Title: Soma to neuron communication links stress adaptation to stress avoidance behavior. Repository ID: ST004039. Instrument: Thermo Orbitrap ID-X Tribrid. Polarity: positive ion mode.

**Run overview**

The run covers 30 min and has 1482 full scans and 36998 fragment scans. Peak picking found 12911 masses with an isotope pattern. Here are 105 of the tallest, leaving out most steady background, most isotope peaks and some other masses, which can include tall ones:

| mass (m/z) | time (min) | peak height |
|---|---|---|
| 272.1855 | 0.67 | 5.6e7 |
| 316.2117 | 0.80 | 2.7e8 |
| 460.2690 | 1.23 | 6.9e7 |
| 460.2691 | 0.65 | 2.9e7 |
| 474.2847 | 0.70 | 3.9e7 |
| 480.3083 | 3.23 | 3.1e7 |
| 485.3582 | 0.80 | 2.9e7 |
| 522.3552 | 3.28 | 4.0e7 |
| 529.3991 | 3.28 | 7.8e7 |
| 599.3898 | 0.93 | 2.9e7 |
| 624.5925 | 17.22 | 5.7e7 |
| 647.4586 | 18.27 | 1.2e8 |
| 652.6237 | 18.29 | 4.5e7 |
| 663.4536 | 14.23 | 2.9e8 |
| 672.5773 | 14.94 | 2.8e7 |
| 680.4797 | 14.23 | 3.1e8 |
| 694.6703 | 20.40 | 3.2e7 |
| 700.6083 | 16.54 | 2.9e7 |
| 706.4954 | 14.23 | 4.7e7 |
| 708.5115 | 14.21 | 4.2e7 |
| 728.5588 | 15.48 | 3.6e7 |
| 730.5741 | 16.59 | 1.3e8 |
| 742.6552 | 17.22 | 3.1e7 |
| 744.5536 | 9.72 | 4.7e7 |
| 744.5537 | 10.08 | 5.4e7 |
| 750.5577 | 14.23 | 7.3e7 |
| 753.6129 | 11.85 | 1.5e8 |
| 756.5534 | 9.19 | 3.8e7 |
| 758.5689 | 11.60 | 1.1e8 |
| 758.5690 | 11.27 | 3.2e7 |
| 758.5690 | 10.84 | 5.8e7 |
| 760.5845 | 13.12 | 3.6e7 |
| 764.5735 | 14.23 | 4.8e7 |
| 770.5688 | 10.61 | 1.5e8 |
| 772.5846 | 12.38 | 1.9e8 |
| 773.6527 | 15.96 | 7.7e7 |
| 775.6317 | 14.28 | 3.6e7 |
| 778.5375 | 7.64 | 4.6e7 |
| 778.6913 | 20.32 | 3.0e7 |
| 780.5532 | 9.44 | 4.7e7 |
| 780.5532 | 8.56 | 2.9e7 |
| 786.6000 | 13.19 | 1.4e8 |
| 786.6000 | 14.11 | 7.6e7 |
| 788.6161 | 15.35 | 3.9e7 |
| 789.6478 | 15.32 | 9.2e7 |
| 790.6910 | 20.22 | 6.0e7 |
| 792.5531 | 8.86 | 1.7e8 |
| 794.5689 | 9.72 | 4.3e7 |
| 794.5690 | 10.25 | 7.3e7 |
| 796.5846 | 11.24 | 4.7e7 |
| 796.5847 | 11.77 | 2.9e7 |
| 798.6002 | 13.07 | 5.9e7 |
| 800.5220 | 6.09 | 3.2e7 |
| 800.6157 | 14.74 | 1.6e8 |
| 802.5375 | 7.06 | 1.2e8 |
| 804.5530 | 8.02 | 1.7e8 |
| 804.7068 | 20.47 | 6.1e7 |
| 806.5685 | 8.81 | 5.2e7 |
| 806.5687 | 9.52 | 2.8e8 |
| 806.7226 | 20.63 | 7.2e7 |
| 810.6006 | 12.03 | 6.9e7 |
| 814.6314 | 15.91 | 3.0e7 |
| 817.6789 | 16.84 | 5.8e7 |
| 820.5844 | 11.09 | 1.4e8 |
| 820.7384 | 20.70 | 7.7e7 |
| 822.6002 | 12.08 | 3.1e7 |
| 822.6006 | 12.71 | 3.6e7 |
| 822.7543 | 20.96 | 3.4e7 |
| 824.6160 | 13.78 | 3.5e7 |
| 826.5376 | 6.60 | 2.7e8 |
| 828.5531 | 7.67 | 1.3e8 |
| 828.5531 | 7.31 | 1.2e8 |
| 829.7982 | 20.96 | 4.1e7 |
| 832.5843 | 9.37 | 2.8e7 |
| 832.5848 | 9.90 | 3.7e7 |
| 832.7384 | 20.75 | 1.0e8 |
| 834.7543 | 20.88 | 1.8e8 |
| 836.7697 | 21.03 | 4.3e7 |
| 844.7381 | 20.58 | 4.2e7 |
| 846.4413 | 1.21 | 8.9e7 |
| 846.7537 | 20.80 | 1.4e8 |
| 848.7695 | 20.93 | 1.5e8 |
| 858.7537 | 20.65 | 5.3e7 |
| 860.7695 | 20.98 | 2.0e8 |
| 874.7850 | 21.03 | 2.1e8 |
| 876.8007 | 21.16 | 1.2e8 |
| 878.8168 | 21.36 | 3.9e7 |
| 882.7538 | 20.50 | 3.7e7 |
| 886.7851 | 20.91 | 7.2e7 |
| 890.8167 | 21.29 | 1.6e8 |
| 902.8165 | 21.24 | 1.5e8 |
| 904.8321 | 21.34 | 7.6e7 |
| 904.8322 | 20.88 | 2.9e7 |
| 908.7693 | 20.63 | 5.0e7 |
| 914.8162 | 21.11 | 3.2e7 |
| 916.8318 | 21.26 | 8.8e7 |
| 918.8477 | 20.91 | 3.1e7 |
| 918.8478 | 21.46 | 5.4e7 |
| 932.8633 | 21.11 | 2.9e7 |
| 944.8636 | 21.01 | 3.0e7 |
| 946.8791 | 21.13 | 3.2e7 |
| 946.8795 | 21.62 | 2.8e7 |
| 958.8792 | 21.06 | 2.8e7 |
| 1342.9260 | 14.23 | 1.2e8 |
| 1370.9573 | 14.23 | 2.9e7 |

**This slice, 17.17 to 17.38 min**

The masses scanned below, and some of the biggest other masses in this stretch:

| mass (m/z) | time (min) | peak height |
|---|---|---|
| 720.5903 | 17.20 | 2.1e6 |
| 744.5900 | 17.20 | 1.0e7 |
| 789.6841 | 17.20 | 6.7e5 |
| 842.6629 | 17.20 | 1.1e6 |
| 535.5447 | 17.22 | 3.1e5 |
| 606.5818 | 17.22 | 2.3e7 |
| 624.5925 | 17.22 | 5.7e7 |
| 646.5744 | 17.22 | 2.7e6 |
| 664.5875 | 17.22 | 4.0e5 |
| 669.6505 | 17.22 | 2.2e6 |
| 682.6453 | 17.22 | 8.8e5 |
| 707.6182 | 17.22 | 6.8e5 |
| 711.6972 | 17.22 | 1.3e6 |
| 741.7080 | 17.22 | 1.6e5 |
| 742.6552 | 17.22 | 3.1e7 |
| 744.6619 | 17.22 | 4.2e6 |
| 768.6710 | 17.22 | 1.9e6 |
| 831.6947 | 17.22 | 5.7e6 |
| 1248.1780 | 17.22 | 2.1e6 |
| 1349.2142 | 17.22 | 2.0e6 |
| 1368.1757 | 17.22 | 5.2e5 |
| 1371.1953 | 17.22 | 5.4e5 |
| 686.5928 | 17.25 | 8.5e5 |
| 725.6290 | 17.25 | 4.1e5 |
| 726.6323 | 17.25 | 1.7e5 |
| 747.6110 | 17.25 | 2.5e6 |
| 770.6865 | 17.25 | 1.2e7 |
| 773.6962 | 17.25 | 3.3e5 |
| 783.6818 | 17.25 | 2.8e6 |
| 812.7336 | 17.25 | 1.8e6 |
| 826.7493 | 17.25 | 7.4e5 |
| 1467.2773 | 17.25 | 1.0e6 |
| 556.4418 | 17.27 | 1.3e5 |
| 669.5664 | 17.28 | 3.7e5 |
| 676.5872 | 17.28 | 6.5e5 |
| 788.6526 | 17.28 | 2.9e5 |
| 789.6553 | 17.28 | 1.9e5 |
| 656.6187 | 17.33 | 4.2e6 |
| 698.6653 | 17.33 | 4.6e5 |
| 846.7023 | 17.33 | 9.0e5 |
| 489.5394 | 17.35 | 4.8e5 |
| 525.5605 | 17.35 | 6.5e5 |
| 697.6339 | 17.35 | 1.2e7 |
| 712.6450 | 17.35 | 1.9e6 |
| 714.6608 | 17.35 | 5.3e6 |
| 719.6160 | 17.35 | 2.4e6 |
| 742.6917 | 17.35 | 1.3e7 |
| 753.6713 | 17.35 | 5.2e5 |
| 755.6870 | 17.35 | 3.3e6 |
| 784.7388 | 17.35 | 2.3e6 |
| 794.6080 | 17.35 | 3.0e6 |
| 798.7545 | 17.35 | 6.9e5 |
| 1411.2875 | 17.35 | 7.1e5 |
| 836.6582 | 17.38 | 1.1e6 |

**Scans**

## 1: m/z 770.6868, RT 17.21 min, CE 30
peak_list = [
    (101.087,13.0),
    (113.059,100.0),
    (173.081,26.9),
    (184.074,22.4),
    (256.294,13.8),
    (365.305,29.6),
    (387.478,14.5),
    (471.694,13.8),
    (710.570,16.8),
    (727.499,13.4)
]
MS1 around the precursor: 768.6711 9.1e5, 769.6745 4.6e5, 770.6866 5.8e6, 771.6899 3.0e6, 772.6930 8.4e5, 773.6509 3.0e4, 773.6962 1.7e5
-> Best ion formula, uncertain: C46H92NO7+. A better scan would help confirm this.
Peak assignments: 365.305 = C23H41O3+; 173.081 = C8H13O4+; 113.059 = C6H9O2+

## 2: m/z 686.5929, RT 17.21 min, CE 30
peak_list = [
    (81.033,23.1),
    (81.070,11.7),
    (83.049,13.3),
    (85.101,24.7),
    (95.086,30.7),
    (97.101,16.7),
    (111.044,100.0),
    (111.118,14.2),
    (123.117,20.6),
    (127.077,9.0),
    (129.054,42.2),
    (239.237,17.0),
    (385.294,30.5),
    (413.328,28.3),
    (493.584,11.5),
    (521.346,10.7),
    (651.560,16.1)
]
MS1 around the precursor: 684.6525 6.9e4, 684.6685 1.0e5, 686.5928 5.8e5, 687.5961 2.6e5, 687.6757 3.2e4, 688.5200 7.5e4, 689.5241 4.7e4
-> Composition C40H80NO7+; not identified further.
Peak assignments: 385.294 = C22H41O5+; 239.237 = C16H31O+; 129.054 = C6H9O3+; 123.117 = C9H15+; 111.118 = C8H15+; 111.044 = C6H7O2+; 97.101 = C7H13+; 95.086 = C7H11+; 85.101 = C6H13+; 83.049 = C5H7O+; 81.070 = C6H9+; 81.033 = C5H5O+

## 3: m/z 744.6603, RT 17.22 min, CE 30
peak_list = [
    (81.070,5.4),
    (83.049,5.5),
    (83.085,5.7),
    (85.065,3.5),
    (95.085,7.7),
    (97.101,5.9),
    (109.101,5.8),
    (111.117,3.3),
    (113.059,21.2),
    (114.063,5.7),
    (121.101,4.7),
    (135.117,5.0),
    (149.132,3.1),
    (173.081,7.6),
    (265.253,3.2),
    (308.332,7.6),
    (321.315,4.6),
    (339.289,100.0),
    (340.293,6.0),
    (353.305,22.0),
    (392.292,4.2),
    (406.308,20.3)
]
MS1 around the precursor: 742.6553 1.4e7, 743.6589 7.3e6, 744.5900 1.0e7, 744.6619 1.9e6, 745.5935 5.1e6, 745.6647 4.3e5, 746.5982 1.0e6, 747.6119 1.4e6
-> Small ions: 173.081 C8H13O4+, 135.117 C10H15+, 113.059 C6H9O2+, 109.101 C8H13+, 97.101 C7H13+, 95.085 C7H11+, 83.085 C6H11+, 83.049 C5H7O+, 81.070 C6H9+. The spectrum may be mixed.

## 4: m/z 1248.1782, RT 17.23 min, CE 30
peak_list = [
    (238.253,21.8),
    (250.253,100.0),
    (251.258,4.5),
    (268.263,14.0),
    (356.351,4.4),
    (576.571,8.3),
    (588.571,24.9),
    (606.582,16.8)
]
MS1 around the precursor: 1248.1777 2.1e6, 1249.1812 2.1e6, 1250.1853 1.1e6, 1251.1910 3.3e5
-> Composition C78H155N2O8+; not identified further.
Peak assignments: 356.351 = C22H46NO2+; 268.263 = C17H34NO+; 250.253 = C17H32N+; 238.253 = C16H32N+

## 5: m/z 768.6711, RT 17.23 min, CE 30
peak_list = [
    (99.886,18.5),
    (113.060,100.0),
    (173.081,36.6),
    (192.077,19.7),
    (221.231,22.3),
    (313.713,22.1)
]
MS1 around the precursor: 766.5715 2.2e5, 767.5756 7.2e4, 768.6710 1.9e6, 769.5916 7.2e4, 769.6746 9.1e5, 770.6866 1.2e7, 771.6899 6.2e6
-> Small ions: 173.081 C8H13O4+, 113.060 C6H9O2+.

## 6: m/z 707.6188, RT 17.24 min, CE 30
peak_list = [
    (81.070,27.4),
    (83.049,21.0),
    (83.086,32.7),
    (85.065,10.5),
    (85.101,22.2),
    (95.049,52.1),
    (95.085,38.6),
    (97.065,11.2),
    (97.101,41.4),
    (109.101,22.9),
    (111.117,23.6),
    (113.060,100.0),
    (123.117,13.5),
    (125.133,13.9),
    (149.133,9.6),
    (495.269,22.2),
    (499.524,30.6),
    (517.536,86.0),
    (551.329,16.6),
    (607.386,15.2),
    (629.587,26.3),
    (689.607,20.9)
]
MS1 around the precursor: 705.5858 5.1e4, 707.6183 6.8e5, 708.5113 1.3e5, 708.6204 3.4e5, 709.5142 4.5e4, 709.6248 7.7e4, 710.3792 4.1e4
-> Composition C44H83O6+; not identified further.
Peak assignments: 689.607 = C44H81O5+ (loss of H2O); 629.587 = C42H77O3+ (loss of C2H6O3); 499.524 = C36H67+; 149.133 = C11H17+; 125.133 = C9H17+; 123.117 = C9H15+; 113.060 = C6H9O2+; 111.117 = C8H15+; 109.101 = C8H13+; 97.101 = C7H13+; 97.065 = C6H9O+; 95.085 = C7H11+; 95.049 = C6H7O+; 85.101 = C6H13+; 85.065 = C5H9O+; 83.086 = C6H11+; 83.049 = C5H7O+; 81.070 = C6H9+

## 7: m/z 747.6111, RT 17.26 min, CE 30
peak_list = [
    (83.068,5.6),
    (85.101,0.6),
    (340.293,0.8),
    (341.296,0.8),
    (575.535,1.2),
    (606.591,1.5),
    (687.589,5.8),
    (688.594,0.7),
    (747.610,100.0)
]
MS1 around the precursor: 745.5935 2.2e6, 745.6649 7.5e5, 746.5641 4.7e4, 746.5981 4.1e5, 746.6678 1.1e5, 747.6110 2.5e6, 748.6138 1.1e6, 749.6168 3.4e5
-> Best ion formula, uncertain: C42H85NO7P+. The selected precursor is its M+1 isotope peak.

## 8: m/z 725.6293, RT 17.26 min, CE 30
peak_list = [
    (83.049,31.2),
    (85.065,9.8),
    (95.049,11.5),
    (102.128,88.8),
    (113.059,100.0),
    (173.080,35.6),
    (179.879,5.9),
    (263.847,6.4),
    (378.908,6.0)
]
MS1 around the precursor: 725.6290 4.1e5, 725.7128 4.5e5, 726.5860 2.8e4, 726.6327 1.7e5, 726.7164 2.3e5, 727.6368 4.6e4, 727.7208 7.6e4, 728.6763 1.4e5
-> Best ion formula, uncertain: C44H85O7+. This ion alone may not settle the call. The spectrum may be mixed.
Peak assignments: 173.080 = C8H13O4+; 113.059 = C6H9O2+; 95.049 = C6H7O+; 85.065 = C5H9O+; 83.049 = C5H7O+

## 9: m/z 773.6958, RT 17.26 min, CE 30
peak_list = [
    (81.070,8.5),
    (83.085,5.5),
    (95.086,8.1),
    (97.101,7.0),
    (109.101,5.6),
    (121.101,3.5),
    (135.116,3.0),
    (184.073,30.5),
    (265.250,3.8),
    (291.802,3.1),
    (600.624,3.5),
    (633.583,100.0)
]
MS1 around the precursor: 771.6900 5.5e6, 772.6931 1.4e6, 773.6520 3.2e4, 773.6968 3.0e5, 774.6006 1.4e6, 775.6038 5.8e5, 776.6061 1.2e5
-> Small ions: 109.101 C8H13+, 97.101 C7H13+, 95.086 C7H11+, 83.085 C6H11+, 81.070 C6H9+.

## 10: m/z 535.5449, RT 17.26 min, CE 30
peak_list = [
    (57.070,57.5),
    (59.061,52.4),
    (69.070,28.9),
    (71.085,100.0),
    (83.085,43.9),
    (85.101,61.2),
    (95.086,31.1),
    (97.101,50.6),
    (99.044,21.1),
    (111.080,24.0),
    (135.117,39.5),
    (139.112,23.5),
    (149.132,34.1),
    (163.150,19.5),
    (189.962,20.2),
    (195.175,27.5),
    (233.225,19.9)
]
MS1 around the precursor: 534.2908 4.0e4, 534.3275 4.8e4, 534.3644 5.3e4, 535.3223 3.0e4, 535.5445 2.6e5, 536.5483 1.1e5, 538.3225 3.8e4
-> Level 4: C36H71O2+.
Peak assignments: 233.225 = C17H29+; 195.175 = C13H23O+; 149.132 = C11H17+; 139.112 = C9H15O+; 135.117 = C10H15+; 111.080 = C7H11O+; 99.044 = C5H7O2+; 97.101 = C7H13+; 95.086 = C7H11+; 85.101 = C6H13+; 83.085 = C6H11+; 71.085 = C5H11+; 69.070 = C5H9+; 57.070 = C4H9+

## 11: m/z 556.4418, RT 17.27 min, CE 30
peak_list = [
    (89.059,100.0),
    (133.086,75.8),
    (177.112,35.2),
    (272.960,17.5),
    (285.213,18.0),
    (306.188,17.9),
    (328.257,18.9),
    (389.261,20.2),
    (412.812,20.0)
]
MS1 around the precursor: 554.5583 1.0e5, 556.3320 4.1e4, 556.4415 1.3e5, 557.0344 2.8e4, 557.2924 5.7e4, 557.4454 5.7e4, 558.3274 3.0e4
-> Likely Octaethylene glycol monododecyl ether, CCCCCCCCCCCCOCCOCCOCCOCCOCCOCCOCCOCCO or a close isomer (C28H58O9, [M+NH4]+). A better scan would help confirm this.
Peak assignments: 177.112 = C8H17O4+; 133.086 = C6H13O3+; 89.059 = C4H9O2+

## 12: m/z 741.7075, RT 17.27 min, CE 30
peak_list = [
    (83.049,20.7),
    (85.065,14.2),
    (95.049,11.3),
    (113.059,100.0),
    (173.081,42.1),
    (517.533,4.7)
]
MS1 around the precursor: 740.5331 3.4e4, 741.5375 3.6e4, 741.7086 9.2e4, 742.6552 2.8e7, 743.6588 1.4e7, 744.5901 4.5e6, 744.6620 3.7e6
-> Small ions: 173.081 C8H13O4+, 113.059 C6H9O2+, 95.049 C6H7O+, 85.065 C5H9O+, 83.049 C5H7O+.

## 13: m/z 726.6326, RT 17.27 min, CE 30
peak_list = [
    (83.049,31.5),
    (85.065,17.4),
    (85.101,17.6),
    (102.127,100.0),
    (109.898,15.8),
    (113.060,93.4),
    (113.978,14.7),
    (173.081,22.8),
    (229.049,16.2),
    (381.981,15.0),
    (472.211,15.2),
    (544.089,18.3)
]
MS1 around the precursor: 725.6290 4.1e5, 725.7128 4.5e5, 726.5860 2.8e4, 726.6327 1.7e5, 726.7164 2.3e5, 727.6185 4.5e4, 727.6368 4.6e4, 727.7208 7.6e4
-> Small ions: 173.081 C8H13O4+, 113.060 C6H9O2+, 102.127 C6H16N+, 85.101 C6H13+, 85.065 C5H9O+, 83.049 C5H7O+. The spectrum may be mixed.

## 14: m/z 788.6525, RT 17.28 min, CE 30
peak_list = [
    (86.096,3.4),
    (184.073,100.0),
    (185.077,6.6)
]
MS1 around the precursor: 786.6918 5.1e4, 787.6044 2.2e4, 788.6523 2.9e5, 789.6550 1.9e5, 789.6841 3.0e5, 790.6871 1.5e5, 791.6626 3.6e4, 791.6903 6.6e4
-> ether phosphatidylcholine; PC O-37:1; C45H90NO7P; [M+H]+. Only the total of carbons and double bonds is known.
Peak assignments: 184.073 = C5H15NO4P+

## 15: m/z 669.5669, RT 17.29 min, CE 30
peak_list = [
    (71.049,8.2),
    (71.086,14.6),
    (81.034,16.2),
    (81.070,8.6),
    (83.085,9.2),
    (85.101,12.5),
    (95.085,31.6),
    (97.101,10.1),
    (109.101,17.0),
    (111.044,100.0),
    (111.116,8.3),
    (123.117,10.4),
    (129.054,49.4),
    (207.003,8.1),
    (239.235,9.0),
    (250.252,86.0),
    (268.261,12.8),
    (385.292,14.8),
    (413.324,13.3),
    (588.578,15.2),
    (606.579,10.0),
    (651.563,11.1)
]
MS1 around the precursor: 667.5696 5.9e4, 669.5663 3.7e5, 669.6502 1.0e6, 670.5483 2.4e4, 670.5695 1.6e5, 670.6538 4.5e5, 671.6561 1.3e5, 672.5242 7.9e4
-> Likely formula C40H76O7 ([M+H]+, ion C40H77O7+).
Peak assignments: 413.324 = C24H45O5+; 129.054 = C6H9O3+; 123.117 = C9H15+; 111.116 = C8H15+; 111.044 = C6H7O2+; 109.101 = C8H13+; 97.101 = C7H13+; 95.085 = C7H11+; 85.101 = C6H13+; 83.085 = C6H11+; 81.070 = C6H9+; 81.034 = C5H5O+; 71.086 = C5H11+; 71.049 = C4H7O+

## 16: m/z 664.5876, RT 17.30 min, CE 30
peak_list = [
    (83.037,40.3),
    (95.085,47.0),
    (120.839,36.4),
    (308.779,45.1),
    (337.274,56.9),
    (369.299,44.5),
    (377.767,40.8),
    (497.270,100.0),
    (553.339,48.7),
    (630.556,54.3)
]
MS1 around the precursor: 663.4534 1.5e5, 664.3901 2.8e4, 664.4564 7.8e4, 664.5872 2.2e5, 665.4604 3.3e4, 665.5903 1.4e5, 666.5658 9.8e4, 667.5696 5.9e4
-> Best ion formula, uncertain: C41H78NO5+. Some main peaks are unassigned, so the spectrum may be mixed.

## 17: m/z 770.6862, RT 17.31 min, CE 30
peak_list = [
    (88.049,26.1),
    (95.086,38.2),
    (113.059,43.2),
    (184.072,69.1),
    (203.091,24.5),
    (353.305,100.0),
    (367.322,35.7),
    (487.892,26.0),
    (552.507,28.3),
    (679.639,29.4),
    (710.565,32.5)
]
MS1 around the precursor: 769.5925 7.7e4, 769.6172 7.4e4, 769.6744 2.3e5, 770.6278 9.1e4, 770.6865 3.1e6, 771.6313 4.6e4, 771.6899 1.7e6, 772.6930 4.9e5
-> Small ions: 113.059 C6H9O2+, 95.086 C7H11+.

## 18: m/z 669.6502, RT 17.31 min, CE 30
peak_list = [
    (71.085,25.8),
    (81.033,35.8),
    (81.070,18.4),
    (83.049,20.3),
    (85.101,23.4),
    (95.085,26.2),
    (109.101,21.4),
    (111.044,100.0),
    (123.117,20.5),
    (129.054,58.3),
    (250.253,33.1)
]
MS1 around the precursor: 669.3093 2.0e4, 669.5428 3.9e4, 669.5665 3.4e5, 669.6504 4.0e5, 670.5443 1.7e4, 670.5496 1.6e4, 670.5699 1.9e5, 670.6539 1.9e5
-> A weak lead: Cer 41:1;O3, C41H81NO4, [M+NH4]+. A better scan would help confirm this. The spectrum may be mixed.
Peak assignments: 250.253 = C17H32N+; 129.054 = C6H9O3+; 123.117 = C9H15+; 111.044 = C6H7O2+; 109.101 = C8H13+; 95.085 = C7H11+; 85.101 = C6H13+; 83.049 = C5H7O+; 81.070 = C6H9+; 81.033 = C5H5O+; 71.085 = C5H11+

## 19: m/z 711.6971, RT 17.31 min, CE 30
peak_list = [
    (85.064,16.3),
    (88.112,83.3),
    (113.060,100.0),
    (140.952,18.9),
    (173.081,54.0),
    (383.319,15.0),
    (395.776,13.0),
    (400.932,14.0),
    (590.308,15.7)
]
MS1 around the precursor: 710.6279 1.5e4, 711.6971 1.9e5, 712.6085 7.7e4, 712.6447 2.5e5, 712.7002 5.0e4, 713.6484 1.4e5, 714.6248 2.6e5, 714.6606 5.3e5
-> Small ions: 173.081 C9H9N4+, 113.060 C6H9O2+, 88.112 C5H14N+, 85.064 C5H9O+.

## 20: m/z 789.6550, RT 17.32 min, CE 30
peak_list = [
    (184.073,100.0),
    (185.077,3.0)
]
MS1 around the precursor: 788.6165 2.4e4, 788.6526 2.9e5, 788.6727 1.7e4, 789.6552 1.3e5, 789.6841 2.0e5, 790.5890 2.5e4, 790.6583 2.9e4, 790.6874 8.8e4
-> Probably PC O-37:1, C45H90NO7P, as [M+H]+. The selected precursor is its M+1 isotope peak. The spectrum may be mixed.

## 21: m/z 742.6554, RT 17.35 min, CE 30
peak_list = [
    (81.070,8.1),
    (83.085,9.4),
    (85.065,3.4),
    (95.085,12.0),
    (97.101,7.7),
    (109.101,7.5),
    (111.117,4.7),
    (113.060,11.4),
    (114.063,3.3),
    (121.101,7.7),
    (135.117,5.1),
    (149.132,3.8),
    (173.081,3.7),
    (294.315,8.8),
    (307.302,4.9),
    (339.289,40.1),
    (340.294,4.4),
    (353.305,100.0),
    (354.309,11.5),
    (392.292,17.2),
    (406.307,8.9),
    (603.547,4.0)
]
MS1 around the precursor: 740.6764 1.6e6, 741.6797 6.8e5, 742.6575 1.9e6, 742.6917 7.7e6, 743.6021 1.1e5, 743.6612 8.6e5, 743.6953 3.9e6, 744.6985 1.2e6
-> Comes out with scan 8, and together they fit one molecule, C44H84O7, as [M+H]+ there and [M+NH4]+ here. Going by this scan only: Tentative formulas, best first: C44H88NO7+, score 0.91. Assuming C44H88NO7+: fragment formulas: 353.305 C22H41O3+, 339.289 C21H39O3+, 294.315 C20H40N+, 135.117 C10H15+, 121.101 C9H13+, 113.060 C6H9O2+, 111.117 C8H15+, 109.101 C8H13+, 97.101 C7H13+, 95.085 C7H11+, 83.085 C6H11+, 81.070 C6H9+. The spectrum may be mixed.

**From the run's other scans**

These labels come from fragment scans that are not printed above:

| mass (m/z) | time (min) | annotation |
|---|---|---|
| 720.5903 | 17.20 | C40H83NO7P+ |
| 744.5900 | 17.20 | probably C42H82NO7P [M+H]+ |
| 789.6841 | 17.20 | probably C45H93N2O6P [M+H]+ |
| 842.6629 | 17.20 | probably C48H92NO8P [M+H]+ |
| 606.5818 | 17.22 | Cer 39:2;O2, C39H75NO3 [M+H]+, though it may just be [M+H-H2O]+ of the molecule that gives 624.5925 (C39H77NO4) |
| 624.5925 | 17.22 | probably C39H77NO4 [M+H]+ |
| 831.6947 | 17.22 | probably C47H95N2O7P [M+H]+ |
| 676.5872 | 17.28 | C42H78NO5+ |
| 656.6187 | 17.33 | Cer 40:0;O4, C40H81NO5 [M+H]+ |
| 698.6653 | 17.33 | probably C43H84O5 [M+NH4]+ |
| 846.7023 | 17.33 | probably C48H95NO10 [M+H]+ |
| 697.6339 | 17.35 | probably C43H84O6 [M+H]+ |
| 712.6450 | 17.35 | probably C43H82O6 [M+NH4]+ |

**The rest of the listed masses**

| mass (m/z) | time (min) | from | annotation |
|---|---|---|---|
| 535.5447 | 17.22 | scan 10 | C36H71O2+ |
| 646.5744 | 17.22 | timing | probably [M+Na]+ of the molecule that gives 624.5925 (C39H77NO4) |
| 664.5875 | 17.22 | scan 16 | tentatively C41H78NO5+ (the spectrum may be mixed) |
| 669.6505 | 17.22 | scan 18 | tentatively Cer 41:1;O3, C41H81NO4 [M+NH4]+ (the spectrum may be mixed) |
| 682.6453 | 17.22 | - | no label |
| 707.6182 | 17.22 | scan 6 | C44H83O6+ |
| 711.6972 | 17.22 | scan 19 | no label |
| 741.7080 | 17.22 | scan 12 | no label |
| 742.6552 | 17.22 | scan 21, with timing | probably [M+NH4]+ of the molecule that gives 725.6290 (tentatively C44H84O7) |
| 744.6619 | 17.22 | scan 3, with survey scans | probably an isotope peak of 742.6552 |
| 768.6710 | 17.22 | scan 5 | no label |
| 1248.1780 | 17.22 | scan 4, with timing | probably [2M+H]+ of the molecule that gives 624.5925 (C39H77NO4) |
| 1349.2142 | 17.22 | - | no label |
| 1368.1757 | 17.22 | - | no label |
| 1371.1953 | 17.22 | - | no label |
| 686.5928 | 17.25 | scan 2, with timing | probably [M+NH4]+ of the molecule that gives 669.5664 (C40H76O7) |
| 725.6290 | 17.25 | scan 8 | tentatively C44H85O7+ (the spectrum may be mixed), which with 747.6110 and 742.6552 fits [M+H]+ of C44H84O7 |
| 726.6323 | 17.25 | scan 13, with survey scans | probably an isotope peak of 725.6290 |
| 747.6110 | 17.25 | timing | probably [M+Na]+ of the molecule that gives 725.6290 (tentatively C44H84O7) |
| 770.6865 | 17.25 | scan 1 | tentatively C46H92NO7+ |
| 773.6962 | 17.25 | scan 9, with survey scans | probably an isotope peak of 770.6865 |
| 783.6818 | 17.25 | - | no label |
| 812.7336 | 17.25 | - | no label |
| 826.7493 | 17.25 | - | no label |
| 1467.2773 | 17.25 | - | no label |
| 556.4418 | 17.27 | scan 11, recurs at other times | likely Octaethylene glycol monododecyl ether or an isomer, C28H58O9 [M+NH4]+, usually a lab contaminant (perhaps background, or a peak's tail) |
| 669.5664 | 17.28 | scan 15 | probably C40H76O7 [M+H]+ |
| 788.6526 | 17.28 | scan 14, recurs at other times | PC O-37:1, C45H90NO7P [M+H]+ (perhaps background, or a peak's tail) |
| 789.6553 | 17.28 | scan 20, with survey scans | probably an isotope peak of 788.6526 |
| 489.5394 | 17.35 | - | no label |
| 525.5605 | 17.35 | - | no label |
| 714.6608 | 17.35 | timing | probably [M+NH4]+ of the molecule that gives 697.6339 (C43H84O6) |
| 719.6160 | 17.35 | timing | probably [M+Na]+ of the molecule that gives 697.6339 (C43H84O6) |
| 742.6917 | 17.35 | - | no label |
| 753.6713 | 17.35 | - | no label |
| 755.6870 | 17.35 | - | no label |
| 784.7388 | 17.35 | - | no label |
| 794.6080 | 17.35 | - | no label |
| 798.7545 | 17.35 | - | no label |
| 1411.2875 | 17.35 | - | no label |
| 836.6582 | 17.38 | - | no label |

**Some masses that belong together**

- At 17.22 min, 3 masses probably come from one molecule, C39H77NO4: 624.5925 [M+H]+, 646.5744 [M+Na]+ and 1248.1780 [2M+H]+.
- At 17.25 min, 3 masses probably come from one molecule, C44H84O7: 725.6290 [M+H]+, 747.6110 [M+Na]+ and 742.6552 [M+NH4]+.
- At 17.28 min, 2 masses probably come from one molecule, C40H76O7: 669.5664 [M+H]+ and 686.5928 [M+NH4]+.
- At 17.35 min, 3 masses probably come from one molecule, C43H84O6: 697.6339 [M+H]+, 719.6160 [M+Na]+ and 714.6608 [M+NH4]+.